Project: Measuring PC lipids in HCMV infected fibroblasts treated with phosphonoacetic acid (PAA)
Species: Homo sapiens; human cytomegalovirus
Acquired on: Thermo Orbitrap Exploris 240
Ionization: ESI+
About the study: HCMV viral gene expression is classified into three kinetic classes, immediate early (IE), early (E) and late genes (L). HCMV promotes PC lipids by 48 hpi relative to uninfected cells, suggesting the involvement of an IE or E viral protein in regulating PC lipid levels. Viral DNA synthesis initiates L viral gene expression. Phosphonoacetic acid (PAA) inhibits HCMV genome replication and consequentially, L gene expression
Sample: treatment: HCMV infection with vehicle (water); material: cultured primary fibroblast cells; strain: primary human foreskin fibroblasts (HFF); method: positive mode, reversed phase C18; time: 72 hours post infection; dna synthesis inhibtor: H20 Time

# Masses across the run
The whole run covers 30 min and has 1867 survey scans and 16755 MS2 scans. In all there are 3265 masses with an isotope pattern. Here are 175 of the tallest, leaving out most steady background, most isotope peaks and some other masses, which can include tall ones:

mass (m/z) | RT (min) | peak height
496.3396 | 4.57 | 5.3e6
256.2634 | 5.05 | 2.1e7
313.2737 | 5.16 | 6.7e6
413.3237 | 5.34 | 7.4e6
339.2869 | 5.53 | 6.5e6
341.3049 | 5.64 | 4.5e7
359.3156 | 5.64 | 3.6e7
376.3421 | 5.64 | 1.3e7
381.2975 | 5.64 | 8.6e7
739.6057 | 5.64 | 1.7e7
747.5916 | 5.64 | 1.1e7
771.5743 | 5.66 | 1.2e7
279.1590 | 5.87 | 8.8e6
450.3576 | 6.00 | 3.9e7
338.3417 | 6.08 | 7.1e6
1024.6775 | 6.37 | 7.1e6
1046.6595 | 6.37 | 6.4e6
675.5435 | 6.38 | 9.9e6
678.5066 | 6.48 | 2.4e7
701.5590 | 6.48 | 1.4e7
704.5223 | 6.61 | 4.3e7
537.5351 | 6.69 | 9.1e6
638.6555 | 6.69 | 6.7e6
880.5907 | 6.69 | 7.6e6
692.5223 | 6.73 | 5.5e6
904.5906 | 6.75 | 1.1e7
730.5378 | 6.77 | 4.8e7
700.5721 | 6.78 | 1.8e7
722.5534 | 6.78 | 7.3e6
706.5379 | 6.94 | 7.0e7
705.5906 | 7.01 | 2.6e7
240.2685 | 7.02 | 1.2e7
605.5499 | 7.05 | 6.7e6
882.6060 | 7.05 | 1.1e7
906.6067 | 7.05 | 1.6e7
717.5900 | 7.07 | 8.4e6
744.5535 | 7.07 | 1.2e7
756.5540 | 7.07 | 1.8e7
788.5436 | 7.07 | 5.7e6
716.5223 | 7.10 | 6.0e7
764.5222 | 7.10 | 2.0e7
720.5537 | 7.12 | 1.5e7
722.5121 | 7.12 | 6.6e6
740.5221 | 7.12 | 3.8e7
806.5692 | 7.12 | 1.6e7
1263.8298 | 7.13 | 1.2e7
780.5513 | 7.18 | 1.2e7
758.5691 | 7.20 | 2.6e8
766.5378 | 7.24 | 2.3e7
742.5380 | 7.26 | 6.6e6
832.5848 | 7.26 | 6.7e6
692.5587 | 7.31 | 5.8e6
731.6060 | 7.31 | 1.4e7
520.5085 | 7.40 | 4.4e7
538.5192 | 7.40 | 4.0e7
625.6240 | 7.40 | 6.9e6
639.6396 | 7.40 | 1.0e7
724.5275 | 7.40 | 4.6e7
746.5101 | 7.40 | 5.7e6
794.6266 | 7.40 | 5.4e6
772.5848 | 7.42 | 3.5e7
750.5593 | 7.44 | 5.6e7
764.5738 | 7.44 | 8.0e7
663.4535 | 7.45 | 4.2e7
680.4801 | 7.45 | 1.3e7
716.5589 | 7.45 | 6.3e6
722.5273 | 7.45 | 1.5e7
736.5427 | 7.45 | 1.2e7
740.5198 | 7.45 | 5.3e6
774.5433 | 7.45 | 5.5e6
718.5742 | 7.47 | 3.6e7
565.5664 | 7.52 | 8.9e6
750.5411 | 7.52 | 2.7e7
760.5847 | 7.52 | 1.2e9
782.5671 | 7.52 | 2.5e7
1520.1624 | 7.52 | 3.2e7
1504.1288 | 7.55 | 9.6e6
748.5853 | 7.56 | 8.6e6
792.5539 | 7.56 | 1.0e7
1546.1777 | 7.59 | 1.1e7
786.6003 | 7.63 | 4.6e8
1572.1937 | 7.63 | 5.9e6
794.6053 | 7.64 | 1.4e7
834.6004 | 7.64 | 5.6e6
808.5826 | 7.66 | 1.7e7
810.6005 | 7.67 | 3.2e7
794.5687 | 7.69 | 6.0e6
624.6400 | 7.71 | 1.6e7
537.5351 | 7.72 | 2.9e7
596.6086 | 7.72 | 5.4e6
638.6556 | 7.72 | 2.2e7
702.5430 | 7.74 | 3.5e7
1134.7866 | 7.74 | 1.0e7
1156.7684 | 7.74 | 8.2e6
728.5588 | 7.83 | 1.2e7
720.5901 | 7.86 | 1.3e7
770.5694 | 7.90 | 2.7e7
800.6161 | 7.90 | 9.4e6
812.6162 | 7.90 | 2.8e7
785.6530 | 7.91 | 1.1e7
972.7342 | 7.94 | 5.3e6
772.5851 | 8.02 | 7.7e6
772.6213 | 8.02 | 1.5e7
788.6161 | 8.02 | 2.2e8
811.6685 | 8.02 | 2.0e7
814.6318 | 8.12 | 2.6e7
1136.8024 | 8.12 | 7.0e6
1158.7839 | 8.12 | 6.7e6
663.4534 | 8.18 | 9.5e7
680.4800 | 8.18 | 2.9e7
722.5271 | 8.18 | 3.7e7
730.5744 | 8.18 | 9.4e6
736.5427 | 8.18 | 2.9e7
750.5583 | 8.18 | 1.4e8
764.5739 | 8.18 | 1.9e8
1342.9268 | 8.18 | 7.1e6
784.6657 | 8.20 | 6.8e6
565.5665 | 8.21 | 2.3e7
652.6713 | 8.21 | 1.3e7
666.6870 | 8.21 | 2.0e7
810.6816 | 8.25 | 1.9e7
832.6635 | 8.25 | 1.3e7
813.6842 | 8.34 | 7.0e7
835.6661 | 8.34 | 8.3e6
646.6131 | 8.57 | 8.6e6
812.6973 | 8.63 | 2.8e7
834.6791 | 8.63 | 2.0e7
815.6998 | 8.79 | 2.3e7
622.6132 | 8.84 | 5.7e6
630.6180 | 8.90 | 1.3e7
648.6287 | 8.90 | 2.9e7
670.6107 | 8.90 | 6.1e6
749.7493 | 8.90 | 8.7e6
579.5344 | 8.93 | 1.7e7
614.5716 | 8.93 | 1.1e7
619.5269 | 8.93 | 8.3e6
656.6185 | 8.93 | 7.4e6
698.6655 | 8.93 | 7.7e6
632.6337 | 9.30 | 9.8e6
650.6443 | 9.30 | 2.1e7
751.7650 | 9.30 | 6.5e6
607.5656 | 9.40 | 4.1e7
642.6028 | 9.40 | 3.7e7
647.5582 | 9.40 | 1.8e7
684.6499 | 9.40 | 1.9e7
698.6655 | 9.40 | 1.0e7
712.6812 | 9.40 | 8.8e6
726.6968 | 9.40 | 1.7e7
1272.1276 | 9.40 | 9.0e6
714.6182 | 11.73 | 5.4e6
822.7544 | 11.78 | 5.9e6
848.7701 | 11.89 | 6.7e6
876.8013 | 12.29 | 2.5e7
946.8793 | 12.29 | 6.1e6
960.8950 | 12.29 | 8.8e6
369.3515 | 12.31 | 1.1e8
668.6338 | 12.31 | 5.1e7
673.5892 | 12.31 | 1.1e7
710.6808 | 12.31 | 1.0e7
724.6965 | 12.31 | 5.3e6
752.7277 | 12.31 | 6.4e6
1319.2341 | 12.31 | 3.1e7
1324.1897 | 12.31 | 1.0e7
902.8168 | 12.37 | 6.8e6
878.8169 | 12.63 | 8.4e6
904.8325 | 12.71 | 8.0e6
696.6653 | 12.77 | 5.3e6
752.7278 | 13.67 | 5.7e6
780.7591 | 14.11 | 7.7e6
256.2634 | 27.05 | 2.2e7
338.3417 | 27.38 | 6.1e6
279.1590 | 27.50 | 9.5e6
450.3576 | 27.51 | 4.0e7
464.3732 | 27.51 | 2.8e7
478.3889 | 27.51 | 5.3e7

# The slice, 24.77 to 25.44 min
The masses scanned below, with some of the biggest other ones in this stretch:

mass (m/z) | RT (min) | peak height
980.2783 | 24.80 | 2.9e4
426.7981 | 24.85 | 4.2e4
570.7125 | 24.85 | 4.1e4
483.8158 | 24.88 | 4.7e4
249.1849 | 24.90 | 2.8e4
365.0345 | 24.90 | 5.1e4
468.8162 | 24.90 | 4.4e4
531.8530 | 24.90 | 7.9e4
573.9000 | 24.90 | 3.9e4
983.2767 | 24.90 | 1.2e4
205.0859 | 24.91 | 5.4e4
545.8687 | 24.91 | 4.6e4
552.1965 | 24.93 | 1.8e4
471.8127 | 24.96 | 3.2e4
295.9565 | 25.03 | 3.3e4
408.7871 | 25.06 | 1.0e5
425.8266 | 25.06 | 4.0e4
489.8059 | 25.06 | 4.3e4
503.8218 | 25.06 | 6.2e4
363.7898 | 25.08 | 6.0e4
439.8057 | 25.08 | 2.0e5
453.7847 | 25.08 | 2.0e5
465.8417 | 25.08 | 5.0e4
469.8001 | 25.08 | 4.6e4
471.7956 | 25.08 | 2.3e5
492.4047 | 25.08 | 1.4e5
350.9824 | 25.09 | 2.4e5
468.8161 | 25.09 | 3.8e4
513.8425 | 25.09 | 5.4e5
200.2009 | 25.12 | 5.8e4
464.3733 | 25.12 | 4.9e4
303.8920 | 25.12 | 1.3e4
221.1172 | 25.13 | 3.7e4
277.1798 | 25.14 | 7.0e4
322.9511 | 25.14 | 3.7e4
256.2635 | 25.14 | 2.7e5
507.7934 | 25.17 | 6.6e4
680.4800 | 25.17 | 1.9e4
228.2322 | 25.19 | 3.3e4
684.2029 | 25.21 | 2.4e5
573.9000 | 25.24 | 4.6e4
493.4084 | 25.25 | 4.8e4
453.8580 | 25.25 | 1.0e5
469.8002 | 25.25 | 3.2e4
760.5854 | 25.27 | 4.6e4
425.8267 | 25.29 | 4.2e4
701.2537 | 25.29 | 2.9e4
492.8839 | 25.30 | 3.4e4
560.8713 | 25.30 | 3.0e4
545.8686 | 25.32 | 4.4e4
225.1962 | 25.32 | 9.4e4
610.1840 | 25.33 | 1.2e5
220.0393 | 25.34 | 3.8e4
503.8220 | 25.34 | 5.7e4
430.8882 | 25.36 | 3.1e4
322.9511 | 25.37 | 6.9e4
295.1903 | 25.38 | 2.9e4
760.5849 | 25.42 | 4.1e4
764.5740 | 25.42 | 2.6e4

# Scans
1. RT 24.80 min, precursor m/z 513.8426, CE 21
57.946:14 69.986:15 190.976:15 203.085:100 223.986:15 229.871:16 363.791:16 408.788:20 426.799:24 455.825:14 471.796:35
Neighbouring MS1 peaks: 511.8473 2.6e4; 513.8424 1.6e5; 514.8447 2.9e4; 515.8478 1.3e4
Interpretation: Reads as inorganic or metal-containing ion.

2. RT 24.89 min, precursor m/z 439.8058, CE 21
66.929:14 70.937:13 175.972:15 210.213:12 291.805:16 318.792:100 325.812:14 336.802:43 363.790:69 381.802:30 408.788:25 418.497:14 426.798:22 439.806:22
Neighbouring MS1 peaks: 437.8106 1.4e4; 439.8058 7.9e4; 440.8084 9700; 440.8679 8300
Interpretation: Reads as inorganic or metal-containing ion.

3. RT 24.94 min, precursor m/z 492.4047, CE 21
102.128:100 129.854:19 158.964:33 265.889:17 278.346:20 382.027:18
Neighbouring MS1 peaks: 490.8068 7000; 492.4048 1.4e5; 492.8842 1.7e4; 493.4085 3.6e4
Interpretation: Tentative composition C30H54NO4+. Much of the strong signal is not assigned to this ion.

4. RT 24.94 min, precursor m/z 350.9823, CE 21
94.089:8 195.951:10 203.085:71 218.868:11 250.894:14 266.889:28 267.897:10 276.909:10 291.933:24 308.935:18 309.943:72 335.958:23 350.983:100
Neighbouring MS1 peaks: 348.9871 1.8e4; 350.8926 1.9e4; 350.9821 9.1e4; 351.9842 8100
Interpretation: Reads as inorganic or metal-containing ion.

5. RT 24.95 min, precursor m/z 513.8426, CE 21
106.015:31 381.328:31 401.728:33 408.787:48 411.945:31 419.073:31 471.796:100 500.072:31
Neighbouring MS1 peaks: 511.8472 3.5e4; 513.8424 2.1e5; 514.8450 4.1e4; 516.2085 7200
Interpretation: Reads as inorganic or metal-containing ion. A better scan would help confirm this.

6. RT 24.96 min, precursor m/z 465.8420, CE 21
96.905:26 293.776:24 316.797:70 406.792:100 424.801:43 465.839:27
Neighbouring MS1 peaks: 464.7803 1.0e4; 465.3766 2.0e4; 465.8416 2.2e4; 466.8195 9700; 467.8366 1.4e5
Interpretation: Reads as inorganic or metal-containing ion.

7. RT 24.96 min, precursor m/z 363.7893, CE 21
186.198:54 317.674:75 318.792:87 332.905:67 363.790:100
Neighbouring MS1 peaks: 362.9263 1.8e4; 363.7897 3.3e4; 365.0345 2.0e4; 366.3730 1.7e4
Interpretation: Reads as inorganic or metal-containing ion.

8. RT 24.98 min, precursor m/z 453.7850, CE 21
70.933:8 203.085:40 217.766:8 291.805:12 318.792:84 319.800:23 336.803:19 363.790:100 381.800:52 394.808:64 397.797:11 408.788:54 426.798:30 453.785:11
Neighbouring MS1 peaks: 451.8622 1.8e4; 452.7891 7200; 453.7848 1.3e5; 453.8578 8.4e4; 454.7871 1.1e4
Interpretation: Reads as inorganic or metal-containing ion.

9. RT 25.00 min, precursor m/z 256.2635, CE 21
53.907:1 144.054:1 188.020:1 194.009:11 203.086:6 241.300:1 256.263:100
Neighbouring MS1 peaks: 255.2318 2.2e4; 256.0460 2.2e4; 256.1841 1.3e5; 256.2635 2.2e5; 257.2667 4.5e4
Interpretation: Tentative composition C16H34NO+. Another ion of the same compound would help confirm this.

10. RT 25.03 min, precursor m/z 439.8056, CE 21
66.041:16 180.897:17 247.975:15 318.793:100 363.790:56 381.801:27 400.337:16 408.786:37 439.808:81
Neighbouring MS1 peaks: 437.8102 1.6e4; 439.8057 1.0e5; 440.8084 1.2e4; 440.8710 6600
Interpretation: Reads as inorganic or metal-containing ion.

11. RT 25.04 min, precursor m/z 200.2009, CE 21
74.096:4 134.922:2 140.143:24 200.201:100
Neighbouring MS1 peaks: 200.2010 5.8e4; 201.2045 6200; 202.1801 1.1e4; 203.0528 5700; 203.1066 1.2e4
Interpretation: Ion C12H26NO+, likely [M+H]+ of C12H25NO; structure open.
Peaks:
200.201 precursor
140.143 C9H18N+
74.096 C4H12N+

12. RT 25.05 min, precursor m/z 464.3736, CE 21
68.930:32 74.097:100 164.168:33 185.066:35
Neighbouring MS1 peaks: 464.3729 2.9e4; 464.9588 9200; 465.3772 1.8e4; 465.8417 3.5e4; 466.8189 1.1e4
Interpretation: The ion is C28H50NO4+. A better scan would help confirm this. Much of the strong signal is not assigned to this ion.

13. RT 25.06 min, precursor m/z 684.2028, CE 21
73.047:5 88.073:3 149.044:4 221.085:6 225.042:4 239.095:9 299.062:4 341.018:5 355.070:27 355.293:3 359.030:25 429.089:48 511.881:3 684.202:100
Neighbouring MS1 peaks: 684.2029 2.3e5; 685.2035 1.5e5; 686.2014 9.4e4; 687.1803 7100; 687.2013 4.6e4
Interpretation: Reads as siloxane background ion.

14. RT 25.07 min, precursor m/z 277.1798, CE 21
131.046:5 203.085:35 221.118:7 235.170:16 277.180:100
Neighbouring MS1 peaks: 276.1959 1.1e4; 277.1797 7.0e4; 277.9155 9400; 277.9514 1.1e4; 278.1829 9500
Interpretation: Tentative composition C17H25O3+. A better scan would help confirm this.

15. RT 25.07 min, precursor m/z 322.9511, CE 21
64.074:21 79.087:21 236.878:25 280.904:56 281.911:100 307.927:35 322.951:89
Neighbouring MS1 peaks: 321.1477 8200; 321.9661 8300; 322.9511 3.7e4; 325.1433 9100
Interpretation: Reads as inorganic or metal-containing ion.

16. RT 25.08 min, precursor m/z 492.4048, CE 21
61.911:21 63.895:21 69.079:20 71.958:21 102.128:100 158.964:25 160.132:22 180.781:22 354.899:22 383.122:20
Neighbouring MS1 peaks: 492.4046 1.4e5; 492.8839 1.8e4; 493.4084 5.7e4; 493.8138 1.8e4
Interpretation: Tentative composition C30H54NO4+. A better scan would help confirm this. Much of the strong signal is not assigned to this ion.

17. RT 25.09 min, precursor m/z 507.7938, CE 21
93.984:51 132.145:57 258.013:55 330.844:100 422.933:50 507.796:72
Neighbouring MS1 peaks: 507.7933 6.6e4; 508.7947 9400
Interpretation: Reads as inorganic or metal-containing ion.

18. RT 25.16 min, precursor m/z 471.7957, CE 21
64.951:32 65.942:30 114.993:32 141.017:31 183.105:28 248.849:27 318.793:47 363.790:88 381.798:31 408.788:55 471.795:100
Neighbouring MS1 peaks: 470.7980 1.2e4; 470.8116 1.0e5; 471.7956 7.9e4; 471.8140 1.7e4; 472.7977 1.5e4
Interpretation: Reads as inorganic or metal-containing ion.

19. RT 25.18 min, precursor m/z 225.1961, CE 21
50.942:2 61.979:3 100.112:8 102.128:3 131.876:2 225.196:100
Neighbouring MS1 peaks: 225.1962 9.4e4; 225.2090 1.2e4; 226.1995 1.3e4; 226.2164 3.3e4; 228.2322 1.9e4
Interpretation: The ion is C13H25N2O+.
Peaks:
225.196 precursor
102.128 C6H16N+
100.112 C6H14N+
Candidates for C13H24N2O [M+H]+, with the chance of each:
Dicyclohexylurea, O=C(NC1CCCCC1)NC1CCCCC1: 0.36
something else: 0.64

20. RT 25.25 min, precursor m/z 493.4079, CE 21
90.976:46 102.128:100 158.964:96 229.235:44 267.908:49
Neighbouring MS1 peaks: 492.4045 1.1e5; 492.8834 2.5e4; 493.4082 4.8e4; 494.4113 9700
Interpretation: Tentative composition C30H54NO4+. The selected precursor is its M+1 isotope peak.

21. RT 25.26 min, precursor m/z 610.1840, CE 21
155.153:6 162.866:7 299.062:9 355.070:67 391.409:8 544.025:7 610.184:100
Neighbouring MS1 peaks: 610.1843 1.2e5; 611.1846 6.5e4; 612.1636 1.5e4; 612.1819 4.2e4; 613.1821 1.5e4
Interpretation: Reads as siloxane background ion. A better scan would help confirm this.

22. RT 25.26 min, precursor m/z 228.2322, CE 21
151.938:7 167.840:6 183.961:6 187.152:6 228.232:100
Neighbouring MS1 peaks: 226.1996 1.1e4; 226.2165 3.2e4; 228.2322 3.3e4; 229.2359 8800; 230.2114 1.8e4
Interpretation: Tentative composition C14H30NO+. A better scan would help confirm this.

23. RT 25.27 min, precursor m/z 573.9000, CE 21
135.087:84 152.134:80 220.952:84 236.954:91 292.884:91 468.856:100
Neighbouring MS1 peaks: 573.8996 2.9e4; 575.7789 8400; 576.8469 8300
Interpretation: Reads as inorganic or metal-containing ion.

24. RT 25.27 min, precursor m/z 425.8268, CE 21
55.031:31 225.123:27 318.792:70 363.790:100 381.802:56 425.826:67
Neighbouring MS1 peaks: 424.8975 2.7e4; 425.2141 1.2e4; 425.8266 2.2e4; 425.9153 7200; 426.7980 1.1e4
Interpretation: Reads as inorganic or metal-containing ion.

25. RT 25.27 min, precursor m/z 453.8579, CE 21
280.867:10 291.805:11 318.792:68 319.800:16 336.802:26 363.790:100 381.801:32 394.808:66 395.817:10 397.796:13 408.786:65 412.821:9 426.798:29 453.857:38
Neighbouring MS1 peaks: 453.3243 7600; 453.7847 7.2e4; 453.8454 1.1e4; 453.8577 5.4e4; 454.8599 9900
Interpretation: Reads as inorganic or metal-containing ion. The spectrum may be mixed.

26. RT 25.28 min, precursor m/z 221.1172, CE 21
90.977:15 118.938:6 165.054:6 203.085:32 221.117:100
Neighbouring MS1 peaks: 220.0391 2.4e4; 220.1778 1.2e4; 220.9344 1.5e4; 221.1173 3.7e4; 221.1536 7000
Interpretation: Tentative composition C13H17O3+. May be an in-source fragment.

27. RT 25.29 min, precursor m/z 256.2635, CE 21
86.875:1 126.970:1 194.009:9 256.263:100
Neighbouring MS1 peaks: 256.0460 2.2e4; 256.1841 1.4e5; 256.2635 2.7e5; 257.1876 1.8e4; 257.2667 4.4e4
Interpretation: Tentative composition C16H34NO+.

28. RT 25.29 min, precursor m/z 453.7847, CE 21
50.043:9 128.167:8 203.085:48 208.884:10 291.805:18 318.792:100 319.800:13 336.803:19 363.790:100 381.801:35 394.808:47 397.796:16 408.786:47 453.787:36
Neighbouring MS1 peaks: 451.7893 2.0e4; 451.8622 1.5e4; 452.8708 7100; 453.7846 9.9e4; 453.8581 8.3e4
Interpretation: Reads as inorganic or metal-containing ion.

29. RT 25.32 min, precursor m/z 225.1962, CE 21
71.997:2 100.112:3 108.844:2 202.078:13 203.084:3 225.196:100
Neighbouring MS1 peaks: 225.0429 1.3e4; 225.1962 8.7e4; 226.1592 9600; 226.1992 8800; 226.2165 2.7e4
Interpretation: Tentative composition C13H25N2O+. A better scan would help confirm this.

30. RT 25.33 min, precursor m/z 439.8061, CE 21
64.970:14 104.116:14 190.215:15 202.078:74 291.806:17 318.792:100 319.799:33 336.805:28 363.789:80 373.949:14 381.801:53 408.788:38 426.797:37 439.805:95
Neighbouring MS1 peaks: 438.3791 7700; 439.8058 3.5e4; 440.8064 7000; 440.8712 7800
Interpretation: Reads as inorganic or metal-containing ion.

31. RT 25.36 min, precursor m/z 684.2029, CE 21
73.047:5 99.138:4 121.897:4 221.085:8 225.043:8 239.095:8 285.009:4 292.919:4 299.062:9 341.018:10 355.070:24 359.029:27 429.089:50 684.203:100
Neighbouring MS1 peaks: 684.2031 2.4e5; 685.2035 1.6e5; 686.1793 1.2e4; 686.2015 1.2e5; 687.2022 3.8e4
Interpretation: Reads as siloxane background ion.

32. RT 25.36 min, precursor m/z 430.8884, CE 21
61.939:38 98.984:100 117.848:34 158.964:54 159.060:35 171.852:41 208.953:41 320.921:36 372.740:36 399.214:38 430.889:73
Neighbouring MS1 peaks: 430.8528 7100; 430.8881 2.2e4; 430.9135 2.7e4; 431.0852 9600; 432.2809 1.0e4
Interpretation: Reads as inorganic or metal-containing ion. The spectrum may be mixed.

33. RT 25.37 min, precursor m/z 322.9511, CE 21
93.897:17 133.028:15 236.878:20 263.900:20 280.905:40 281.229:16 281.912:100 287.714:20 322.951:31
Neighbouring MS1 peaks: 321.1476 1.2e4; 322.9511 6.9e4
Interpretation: Reads as inorganic or metal-containing ion.

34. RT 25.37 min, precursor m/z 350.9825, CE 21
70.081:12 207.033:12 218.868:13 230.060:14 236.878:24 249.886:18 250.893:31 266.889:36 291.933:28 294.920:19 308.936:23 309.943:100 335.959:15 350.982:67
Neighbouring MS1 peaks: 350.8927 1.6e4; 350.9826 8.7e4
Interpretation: Reads as inorganic or metal-containing ion.

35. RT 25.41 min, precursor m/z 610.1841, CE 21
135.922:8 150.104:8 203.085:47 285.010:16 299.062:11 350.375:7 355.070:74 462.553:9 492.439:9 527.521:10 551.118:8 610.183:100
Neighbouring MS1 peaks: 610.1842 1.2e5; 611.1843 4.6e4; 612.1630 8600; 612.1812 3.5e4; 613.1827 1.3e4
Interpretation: Reads as siloxane background ion.

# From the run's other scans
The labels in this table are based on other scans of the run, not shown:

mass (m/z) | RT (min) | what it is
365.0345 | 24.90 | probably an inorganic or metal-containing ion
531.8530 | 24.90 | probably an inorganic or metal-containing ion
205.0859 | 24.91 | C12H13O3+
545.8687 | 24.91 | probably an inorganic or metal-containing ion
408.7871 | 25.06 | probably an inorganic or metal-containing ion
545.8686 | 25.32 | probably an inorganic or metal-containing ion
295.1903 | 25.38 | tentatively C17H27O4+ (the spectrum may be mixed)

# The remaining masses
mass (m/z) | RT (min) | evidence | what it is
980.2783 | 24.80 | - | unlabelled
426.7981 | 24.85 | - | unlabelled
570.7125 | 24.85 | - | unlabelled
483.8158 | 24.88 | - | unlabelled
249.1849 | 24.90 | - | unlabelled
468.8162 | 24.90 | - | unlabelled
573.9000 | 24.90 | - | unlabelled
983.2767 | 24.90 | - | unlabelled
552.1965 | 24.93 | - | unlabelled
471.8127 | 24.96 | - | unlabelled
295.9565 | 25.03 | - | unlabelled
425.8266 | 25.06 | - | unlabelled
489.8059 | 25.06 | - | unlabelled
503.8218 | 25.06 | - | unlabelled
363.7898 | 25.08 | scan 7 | probably an inorganic or metal-containing ion
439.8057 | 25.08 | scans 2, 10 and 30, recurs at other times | probably an inorganic or metal-containing ion (perhaps background, or a peak's tail)
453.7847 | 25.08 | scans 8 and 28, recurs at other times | probably an inorganic or metal-containing ion (perhaps background, or a peak's tail)
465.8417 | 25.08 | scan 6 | probably an inorganic or metal-containing ion
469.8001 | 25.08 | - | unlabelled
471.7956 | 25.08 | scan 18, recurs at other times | probably an inorganic or metal-containing ion (perhaps background, or a peak's tail)
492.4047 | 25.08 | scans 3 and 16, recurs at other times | tentatively C30H54NO4+ (the spectrum may be mixed) (perhaps background, or a peak's tail)
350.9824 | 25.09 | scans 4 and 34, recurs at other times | probably an inorganic or metal-containing ion (perhaps background, or a peak's tail)
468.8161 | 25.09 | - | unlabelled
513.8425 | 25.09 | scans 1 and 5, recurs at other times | probably an inorganic or metal-containing ion (perhaps background, or a peak's tail)
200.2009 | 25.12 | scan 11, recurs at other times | probably C12H25NO [M+H]+ (perhaps background, or a peak's tail)
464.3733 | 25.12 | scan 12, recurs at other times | probably C28H50NO4+ (the spectrum may be mixed) (perhaps background, or a peak's tail)
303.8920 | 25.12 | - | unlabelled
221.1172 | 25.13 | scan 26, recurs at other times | tentatively C13H17O3+ (perhaps background, or a peak's tail)
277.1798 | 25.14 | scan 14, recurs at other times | tentatively C17H25O3+ (perhaps background, or a peak's tail)
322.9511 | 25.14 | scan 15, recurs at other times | probably an inorganic or metal-containing ion (perhaps background, or a peak's tail)
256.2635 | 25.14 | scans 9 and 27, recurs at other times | tentatively C16H34NO+ (perhaps background, or a peak's tail)
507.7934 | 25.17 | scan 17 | probably an inorganic or metal-containing ion
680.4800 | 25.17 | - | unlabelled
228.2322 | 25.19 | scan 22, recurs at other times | tentatively C14H30NO+ (perhaps background, or a peak's tail)
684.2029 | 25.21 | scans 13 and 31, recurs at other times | probably a siloxane background ion (perhaps background, or a peak's tail)
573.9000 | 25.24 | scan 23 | probably an inorganic or metal-containing ion
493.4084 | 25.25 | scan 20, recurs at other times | perhaps an isotope peak of C30H54NO4+ (perhaps background, or a peak's tail)
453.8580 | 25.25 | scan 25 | probably an inorganic or metal-containing ion
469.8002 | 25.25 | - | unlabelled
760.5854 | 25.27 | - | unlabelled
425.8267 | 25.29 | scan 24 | probably an inorganic or metal-containing ion
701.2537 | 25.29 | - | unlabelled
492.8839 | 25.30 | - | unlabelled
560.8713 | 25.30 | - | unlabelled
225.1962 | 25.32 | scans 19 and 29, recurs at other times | C13H25N2O+ (perhaps background, or a peak's tail)
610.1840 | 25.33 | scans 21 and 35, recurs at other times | probably a siloxane background ion (perhaps background, or a peak's tail)
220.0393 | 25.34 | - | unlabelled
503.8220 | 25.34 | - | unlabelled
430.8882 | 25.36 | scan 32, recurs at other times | probably an inorganic or metal-containing ion (perhaps background, or a peak's tail)
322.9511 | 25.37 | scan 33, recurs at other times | probably an inorganic or metal-containing ion (perhaps background, or a peak's tail)
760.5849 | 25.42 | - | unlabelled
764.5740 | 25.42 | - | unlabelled